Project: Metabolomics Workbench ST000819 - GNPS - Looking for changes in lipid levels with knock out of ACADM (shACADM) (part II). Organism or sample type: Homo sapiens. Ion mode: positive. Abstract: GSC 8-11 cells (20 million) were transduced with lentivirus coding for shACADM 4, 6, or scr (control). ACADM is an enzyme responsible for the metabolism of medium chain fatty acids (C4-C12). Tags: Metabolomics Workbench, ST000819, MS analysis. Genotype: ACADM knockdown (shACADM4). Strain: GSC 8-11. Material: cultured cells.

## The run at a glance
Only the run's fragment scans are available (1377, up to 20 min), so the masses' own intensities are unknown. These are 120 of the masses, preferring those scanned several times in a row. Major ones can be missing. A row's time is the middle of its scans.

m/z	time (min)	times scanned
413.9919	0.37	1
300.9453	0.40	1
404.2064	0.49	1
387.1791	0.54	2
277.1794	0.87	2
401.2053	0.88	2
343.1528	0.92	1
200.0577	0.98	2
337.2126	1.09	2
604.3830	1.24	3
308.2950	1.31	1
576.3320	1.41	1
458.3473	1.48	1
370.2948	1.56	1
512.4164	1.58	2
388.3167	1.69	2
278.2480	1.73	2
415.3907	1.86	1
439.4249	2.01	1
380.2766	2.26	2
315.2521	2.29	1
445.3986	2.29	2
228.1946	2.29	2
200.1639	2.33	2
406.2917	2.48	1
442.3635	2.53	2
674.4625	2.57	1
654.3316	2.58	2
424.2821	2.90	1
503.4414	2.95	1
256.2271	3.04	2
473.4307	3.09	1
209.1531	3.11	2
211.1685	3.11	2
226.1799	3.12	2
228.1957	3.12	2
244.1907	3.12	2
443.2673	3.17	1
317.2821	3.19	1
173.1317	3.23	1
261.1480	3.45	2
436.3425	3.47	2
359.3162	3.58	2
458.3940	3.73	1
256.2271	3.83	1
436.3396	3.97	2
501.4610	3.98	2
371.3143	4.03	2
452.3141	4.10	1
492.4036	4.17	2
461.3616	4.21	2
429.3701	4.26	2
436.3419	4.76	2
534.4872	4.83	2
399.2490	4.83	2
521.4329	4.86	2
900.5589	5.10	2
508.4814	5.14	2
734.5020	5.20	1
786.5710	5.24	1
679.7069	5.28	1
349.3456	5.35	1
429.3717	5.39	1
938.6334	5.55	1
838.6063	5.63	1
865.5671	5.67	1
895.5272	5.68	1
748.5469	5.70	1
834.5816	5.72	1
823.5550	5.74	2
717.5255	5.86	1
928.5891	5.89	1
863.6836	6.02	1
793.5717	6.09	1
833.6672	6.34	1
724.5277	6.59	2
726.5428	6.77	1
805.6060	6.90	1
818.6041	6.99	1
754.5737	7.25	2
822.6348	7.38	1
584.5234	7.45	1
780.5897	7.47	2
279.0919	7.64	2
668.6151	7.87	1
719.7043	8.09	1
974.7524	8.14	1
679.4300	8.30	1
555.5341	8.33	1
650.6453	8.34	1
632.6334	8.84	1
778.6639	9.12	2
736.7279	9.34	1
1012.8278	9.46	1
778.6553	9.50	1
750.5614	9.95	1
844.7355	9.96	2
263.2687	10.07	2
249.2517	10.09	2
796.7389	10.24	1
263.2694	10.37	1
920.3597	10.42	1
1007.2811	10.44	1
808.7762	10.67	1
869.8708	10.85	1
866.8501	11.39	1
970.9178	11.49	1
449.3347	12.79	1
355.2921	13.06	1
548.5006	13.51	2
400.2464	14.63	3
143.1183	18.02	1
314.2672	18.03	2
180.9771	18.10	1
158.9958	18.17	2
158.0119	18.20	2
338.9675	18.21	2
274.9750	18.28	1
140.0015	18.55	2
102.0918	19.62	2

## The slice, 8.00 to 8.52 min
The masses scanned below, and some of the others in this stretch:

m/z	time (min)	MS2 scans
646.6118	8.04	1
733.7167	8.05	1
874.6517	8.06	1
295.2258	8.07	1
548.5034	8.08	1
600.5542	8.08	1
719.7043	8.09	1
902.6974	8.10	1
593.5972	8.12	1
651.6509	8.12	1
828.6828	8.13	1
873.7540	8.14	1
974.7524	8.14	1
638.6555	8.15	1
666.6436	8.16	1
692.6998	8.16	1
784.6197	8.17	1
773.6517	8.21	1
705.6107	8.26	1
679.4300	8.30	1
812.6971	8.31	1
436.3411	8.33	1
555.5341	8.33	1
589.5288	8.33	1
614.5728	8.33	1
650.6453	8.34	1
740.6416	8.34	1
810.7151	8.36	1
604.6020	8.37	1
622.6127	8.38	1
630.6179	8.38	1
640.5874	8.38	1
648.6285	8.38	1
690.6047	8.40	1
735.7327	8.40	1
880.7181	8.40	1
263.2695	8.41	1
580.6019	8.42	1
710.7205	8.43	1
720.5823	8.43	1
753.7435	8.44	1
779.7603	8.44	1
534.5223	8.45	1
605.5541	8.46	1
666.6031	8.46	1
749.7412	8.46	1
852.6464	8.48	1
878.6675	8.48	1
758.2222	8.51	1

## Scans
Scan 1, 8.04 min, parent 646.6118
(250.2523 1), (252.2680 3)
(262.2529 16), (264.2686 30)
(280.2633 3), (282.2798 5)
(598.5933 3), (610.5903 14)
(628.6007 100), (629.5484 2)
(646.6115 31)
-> [M+H]+ of Cer 42:3;O2, C42H79NO3 (rule-based lipid annotation).
Assigned peaks: m/z 262.2529 C18H32N+; m/z 264.2686 C18H34N+; m/z 282.2798 C18H36NO+; m/z 610.5903 C42H76NO+ (loss of 2 H2O); m/z 628.6007 C42H78NO2+ (loss of H2O); m/z 646.6115 C42H80NO3+ precursor

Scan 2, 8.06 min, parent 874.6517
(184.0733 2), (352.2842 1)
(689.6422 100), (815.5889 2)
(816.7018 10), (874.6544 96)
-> phosphatidylserine; PS 42:1; C48H92NO10P; [M+H]+.
Assigned peaks: m/z 689.6422 C45H85O4+ (loss of C3H8NO6P); m/z 874.6544 C48H93NO10P+ precursor

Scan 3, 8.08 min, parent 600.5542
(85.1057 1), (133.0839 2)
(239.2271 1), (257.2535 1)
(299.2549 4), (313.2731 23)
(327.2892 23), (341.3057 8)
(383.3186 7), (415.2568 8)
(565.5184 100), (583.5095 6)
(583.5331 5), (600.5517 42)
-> Level 3: DG 33:0 | C36H70O5 | [M+NH4]+.
Assigned peaks: m/z 313.2731 C19H37O3+; m/z 327.2892 C20H39O3+; m/z 341.3057 C21H41O3+; m/z 565.5184 C36H69O4+ (loss of H2O + NH3); m/z 583.5331 C36H71O5+ (loss of NH3); m/z 600.5517 C36H74NO5+ precursor

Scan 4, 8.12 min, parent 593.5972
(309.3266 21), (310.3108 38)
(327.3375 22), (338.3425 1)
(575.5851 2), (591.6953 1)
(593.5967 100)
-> The ion is C38H77N2O2+. Class: Fatty Acyls.
Assigned peaks: m/z 309.3266 C20H41N2+; m/z 310.3108 C20H40NO+; m/z 327.3375 C20H43N2O+; m/z 575.5851 C38H75N2O+ (loss of H2O); m/z 593.5967 C38H77N2O2+ precursor

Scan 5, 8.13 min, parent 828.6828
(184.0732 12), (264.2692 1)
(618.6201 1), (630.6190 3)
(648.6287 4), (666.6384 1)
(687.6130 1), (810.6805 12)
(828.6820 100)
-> [M+H]+ of PC O-40:2, C48H94NO7P (rule-based lipid annotation).
Assigned peaks: m/z 184.0732 C5H15NO4P+; m/z 264.2692 C18H34N+; m/z 618.6201 C41H80NO2+; m/z 630.6190 C42H80NO2+ (loss of C6H15O5P); m/z 648.6287 C42H82NO3+ (loss of C6H13O4P); m/z 666.6384 C42H84NO4+ (loss of C6H11O3P); m/z 828.6820 C48H95NO7P+ precursor

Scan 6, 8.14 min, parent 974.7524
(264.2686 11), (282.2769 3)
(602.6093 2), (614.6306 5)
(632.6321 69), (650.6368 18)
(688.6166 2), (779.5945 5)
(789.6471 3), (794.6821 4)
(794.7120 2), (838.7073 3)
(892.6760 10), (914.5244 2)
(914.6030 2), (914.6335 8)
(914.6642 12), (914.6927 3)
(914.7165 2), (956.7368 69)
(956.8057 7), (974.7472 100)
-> C54H104NO13+; most likely C54H103NO13 as [M+H]+. No structure assigned. Class: Sphingolipids.
Assigned peaks: m/z 264.2686 C18H34N+; m/z 632.6321 C42H82NO2+; m/z 789.6471 C45H89O10+ (loss of C9H15NO3); m/z 794.6821 C48H92NO7+ (loss of C6H12O6); m/z 892.6760 C48H94NO13+ (loss of C6H10); m/z 914.6642 C51H94O13+•; m/z 956.7368 C54H102NO12+ (loss of H2O); m/z 974.7472 C54H104NO13+ precursor

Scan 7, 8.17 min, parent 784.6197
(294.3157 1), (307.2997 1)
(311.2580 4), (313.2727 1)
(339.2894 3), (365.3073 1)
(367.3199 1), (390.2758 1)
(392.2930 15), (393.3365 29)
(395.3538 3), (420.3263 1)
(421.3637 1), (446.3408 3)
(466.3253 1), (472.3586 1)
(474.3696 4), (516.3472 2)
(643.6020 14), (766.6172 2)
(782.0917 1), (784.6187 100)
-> C45H87NO7P+; most likely C45H86NO7P as [M+H]+. No structure assigned. Class: Glycerophospholipids.
Assigned peaks: m/z 311.2580 C19H35O3+; m/z 313.2727 C19H37O3+; m/z 339.2894 C21H39O3+; m/z 390.2758 C20H41NO4P+; m/z 393.3365 C25H45O3+; m/z 446.3408 C24H49NO4P+; m/z 474.3696 C26H53NO4P+; m/z 516.3472 C27H51NO6P+; m/z 643.6020 C43H79O3+ (loss of C2H8NO4P); m/z 784.6187 C45H87NO7P+ precursor

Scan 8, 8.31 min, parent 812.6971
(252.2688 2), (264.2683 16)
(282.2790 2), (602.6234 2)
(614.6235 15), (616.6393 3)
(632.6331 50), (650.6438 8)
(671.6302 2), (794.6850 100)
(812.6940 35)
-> C48H94NO8+; most likely C48H93NO8 as [M+H]+. No structure assigned. Class: Sphingolipids.
Assigned peaks: m/z 264.2683 C18H34N+; m/z 614.6235 C42H80NO+ (loss of C6H14O7); m/z 632.6331 C42H82NO2+ (loss of C6H12O6); m/z 650.6438 C42H84NO3+ (loss of C6H10O5); m/z 794.6850 C48H92NO7+ (loss of H2O); m/z 812.6940 C48H94NO8+ precursor

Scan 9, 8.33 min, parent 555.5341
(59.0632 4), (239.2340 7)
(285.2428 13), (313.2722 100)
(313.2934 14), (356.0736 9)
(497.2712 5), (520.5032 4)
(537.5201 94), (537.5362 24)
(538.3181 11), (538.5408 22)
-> Tentative composition C35H71O4+. Another ion of the same compound would help confirm this.

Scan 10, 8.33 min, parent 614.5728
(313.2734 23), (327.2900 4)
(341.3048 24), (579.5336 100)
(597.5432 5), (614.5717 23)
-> Fragments are those of a diacylglycerol. Mass fits DG 16:0_18:0, C37H72O5, as [M+NH4]+.
Assigned peaks: m/z 313.2734 C19H37O3+; m/z 341.3048 C21H41O3+; m/z 579.5336 C37H71O4+ (loss of H2O + NH3); m/z 597.5432 C37H73O5+ (loss of NH3); m/z 614.5717 C37H76NO5+ precursor

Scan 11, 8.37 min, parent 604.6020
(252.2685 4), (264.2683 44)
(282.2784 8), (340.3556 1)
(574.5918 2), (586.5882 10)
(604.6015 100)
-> The ion is C40H78NO2+. Class: Sphingolipids.
Assigned peaks: m/z 252.2685 C17H34N+; m/z 264.2683 C18H34N+; m/z 282.2784 C18H36NO+; m/z 574.5918 C39H76NO+ (loss of CH2O); m/z 586.5882 C40H76NO+ (loss of H2O); m/z 604.6015 C40H78NO2+ precursor

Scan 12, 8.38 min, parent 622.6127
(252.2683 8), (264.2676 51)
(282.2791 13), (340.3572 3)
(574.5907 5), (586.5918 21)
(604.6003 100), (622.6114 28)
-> The fragments point to ceramide: Cer 18:1;O2/22:0, C40H79NO3, [M+H]+.
Assigned peaks: m/z 252.2683 C17H34N+; m/z 264.2676 C18H34N+; m/z 282.2791 C18H36NO+; m/z 574.5907 C39H76NO+ (loss of CH4O2); m/z 586.5918 C40H76NO+ (loss of 2 H2O); m/z 604.6003 C40H78NO2+ (loss of H2O); m/z 622.6114 C40H80NO3+ precursor

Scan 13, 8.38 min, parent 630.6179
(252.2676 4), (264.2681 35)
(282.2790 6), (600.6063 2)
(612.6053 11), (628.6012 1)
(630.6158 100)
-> The ion is C42H80NO2+. Class: Sphingolipids.
Assigned peaks: m/z 252.2676 C17H34N+; m/z 264.2681 C18H34N+; m/z 282.2790 C18H36NO+; m/z 600.6063 C41H78NO+ (loss of CH2O); m/z 612.6053 C42H78NO+ (loss of H2O); m/z 630.6158 C42H80NO2+ precursor

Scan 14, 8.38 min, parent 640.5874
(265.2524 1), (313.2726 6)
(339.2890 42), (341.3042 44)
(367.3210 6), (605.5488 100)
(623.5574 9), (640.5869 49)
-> Fragments are those of a diacylglycerol. Mass fits DG 18:0_18:1, C39H74O5, as [M+NH4]+.
Assigned peaks: m/z 313.2726 C19H37O3+; m/z 339.2890 C21H39O3+; m/z 341.3042 C21H41O3+; m/z 367.3210 C23H43O3+; m/z 605.5488 C39H73O4+ (loss of H2O + NH3); m/z 623.5574 C39H75O5+ (loss of NH3); m/z 640.5869 C39H78NO5+ precursor

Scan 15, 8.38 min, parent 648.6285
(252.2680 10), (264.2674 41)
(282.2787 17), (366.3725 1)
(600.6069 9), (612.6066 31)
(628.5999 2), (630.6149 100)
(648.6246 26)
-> Lipid: Cer 18:1;O2/24:1 (C42H81NO3, [M+H]+).
Assigned peaks: m/z 252.2680 C17H34N+; m/z 264.2674 C18H34N+; m/z 282.2787 C18H36NO+; m/z 600.6069 C41H78NO+ (loss of CH4O2); m/z 612.6066 C42H78NO+ (loss of 2 H2O); m/z 630.6149 C42H80NO2+ (loss of H2O); m/z 648.6246 C42H82NO3+ precursor

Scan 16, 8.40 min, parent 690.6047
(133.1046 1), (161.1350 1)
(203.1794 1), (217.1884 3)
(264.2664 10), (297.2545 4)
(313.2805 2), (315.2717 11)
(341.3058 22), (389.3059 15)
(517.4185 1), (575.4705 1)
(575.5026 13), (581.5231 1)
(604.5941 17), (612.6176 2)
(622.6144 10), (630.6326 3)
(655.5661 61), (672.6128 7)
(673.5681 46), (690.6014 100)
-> The ion is C43H80NO5+. Class: Glycerolipids.
Assigned peaks: m/z 341.3058 C21H41O3+; m/z 389.3059 C25H41O3+; m/z 575.5026 C37H67O4+ (loss of C6H13NO); m/z 655.5661 C43H75O4+ (loss of H2O + NH3); m/z 690.6014 C43H80NO5+ precursor

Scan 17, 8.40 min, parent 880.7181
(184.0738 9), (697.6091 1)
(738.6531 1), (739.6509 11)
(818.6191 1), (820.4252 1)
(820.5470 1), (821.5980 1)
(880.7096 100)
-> Lipid: PC O-44:4 (C52H98NO7P, [M+H]+).
Assigned peaks: m/z 184.0738 C5H15NO4P+; m/z 697.6091 C46H81O4+; m/z 738.6531 C45H89NO4P+ (loss of C7H10O3); m/z 880.7096 C52H99NO7P+ precursor

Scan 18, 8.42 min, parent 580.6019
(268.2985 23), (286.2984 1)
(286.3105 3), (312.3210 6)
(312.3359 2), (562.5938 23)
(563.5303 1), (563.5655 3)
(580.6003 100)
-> C38H78NO2+; most likely C38H77NO2 as [M+H]+. No structure assigned.
Assigned peaks: m/z 268.2985 C18H38N+; m/z 286.3105 C18H40NO+; m/z 562.5938 C38H76NO+ (loss of H2O); m/z 580.6003 C38H78NO2+ precursor
Possible structures for C38H77NO2 [M+H]+ (probability): N-(1-hydroxyoctadecan-2-yl)icosanamide, CCCCCCCCCCCCCCCCCCCC(=O)NC(CO)CCCCCCCCCCCCCCCC (46%); N-[(2S,3R)-3-hydroxyoctadecan-2-yl]icosanamide, CCCCCCCCCCCCCCCCCCCC(=O)NC(C)C(O)CCCCCCCCCCCCCCC (9%); something else (45%)

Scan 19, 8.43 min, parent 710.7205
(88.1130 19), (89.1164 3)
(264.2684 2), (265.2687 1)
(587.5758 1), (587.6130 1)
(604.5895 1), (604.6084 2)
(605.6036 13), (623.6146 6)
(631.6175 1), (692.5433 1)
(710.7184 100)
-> Small ions: 88.1130 C5H14N+. Formula candidates: C49H92NO+, score 0.30.

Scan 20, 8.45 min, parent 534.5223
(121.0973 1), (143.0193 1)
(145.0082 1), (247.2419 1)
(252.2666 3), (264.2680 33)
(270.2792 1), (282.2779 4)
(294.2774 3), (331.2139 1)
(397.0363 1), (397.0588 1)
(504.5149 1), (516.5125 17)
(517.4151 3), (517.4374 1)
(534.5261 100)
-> The fragments point to ceramide: Cer 18:1;O2/17:0, C35H69NO3, [M+H-H2O]+. Double-bond positions are not determined.
Assigned peaks: m/z 264.2680 C18H34N+; m/z 282.2779 C18H36NO+; m/z 294.2774 C19H36NO+; m/z 516.5125 C35H66NO+ (loss of H2O); m/z 534.5261 C35H68NO2+ precursor

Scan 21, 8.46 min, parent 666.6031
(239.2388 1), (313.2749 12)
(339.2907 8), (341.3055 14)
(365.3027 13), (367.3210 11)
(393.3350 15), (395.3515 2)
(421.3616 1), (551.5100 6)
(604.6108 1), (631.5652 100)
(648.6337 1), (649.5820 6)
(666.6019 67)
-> C41H80NO5+; most likely C41H76O5 as [M+NH4]+. No structure assigned. Class: Glycerolipids.
Assigned peaks: m/z 313.2749 C19H37O3+; m/z 339.2907 C21H39O3+; m/z 341.3055 C21H41O3+; m/z 365.3027 C23H41O3+; m/z 367.3210 C23H43O3+; m/z 393.3350 C25H45O3+; m/z 631.5652 C41H75O4+ (loss of H2O + NH3); m/z 666.6019 C41H80NO5+ precursor

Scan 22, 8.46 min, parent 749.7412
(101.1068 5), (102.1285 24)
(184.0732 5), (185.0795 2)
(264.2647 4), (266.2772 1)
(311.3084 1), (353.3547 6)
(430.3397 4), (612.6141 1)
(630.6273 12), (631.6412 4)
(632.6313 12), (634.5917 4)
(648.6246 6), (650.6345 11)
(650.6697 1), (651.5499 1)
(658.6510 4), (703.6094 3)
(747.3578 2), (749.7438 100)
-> Small ions: 102.1285 C6H16N+, 101.1068 C5H13N2+.

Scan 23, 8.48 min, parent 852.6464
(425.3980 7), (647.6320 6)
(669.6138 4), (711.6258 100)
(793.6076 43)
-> [M+H]+ of PE 44:4, C49H90NO8P (rule-based lipid annotation).
Assigned peaks: m/z 425.3980 C27H53O3+; m/z 647.6320 C43H83O3+; m/z 711.6258 C47H83O4+ (loss of C2H8NO4P); m/z 793.6076 C47H86O7P+ (loss of C2H5NO)

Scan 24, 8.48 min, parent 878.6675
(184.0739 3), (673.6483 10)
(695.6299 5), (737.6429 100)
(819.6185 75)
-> Lipid: PE 46:5 (C51H92NO8P, [M+H]+).
Assigned peaks: m/z 673.6483 C45H85O3+; m/z 695.6299 C47H83O3+ (loss of C4H10NO5P); m/z 737.6429 C49H85O4+ (loss of C2H8NO4P); m/z 819.6185 C48H86NO7P+•

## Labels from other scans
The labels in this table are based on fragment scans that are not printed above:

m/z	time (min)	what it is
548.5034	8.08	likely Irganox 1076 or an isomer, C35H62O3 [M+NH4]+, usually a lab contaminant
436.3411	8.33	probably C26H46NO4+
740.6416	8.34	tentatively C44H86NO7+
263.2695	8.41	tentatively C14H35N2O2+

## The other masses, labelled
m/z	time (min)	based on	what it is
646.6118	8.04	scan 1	Cer 42:3;O2, C42H79NO3 [M+H]+
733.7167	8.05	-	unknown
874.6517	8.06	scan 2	PS 42:1, C48H92NO10P [M+H]+
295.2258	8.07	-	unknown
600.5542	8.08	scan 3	DG 33:0, C36H70O5 [M+NH4]+
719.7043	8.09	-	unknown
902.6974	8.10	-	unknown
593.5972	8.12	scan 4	C38H77N2O2+
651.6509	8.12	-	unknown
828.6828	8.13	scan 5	PC O-40:2, C48H94NO7P [M+H]+
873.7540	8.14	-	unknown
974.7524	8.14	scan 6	probably C54H103NO13 [M+H]+
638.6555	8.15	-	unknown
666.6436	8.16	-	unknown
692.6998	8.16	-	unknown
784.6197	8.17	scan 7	probably C45H86NO7P [M+H]+
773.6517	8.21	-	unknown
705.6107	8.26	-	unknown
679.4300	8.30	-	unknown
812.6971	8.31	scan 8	probably C48H93NO8 [M+H]+
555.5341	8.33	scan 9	tentatively C35H71O4+
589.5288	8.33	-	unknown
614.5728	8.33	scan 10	DG 16:0_18:0, C37H72O5 [M+NH4]+
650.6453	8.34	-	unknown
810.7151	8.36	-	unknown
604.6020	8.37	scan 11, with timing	probably [M+H-H2O]+ of the molecule that gives 622.6127 (Cer 18:1;O2/22:0)
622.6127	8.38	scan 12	Cer 18:1;O2/22:0, C40H79NO3 [M+H]+
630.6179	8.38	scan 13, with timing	probably [M+H-H2O]+ of the molecule that gives 648.6285 (Cer 18:1;O2/24:1)
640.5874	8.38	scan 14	DG 18:0_18:1, C39H74O5 [M+NH4]+
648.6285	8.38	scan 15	Cer 18:1;O2/24:1, C42H81NO3 [M+H]+
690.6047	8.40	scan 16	C43H80NO5+
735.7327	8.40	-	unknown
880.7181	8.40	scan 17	PC O-44:4, C52H98NO7P [M+H]+
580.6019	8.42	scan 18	probably C38H77NO2 [M+H]+
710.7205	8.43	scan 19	unknown
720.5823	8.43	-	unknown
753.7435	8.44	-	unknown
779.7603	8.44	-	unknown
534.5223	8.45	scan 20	Cer 18:1;O2/17:0, C35H69NO3 [M+H-H2O]+
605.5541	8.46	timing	probably [M+H-H2O]+ of the molecule that gives 640.5874 (DG 18:0_18:1)
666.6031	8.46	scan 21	probably C41H76O5 [M+NH4]+
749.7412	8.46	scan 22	unknown
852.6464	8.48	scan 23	PE 44:4, C49H90NO8P [M+H]+
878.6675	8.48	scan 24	PE 46:5, C51H92NO8P [M+H]+
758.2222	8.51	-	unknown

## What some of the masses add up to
- At 8.38 min, 2 masses probably come from one molecule, Cer 18:1;O2/22:0 (C40H79NO3): 622.6127 [M+H]+ and 604.6020 [M+H-H2O]+.
- At 8.38 min, 2 masses probably come from one molecule, DG 18:0_18:1 (C39H74O5): 640.5874 [M+NH4]+ and 605.5541 [M+H-H2O]+.
- At 8.38 min, 2 masses probably come from one molecule, Cer 18:1;O2/24:1 (C42H81NO3): 648.6285 [M+H]+ and 630.6179 [M+H-H2O]+.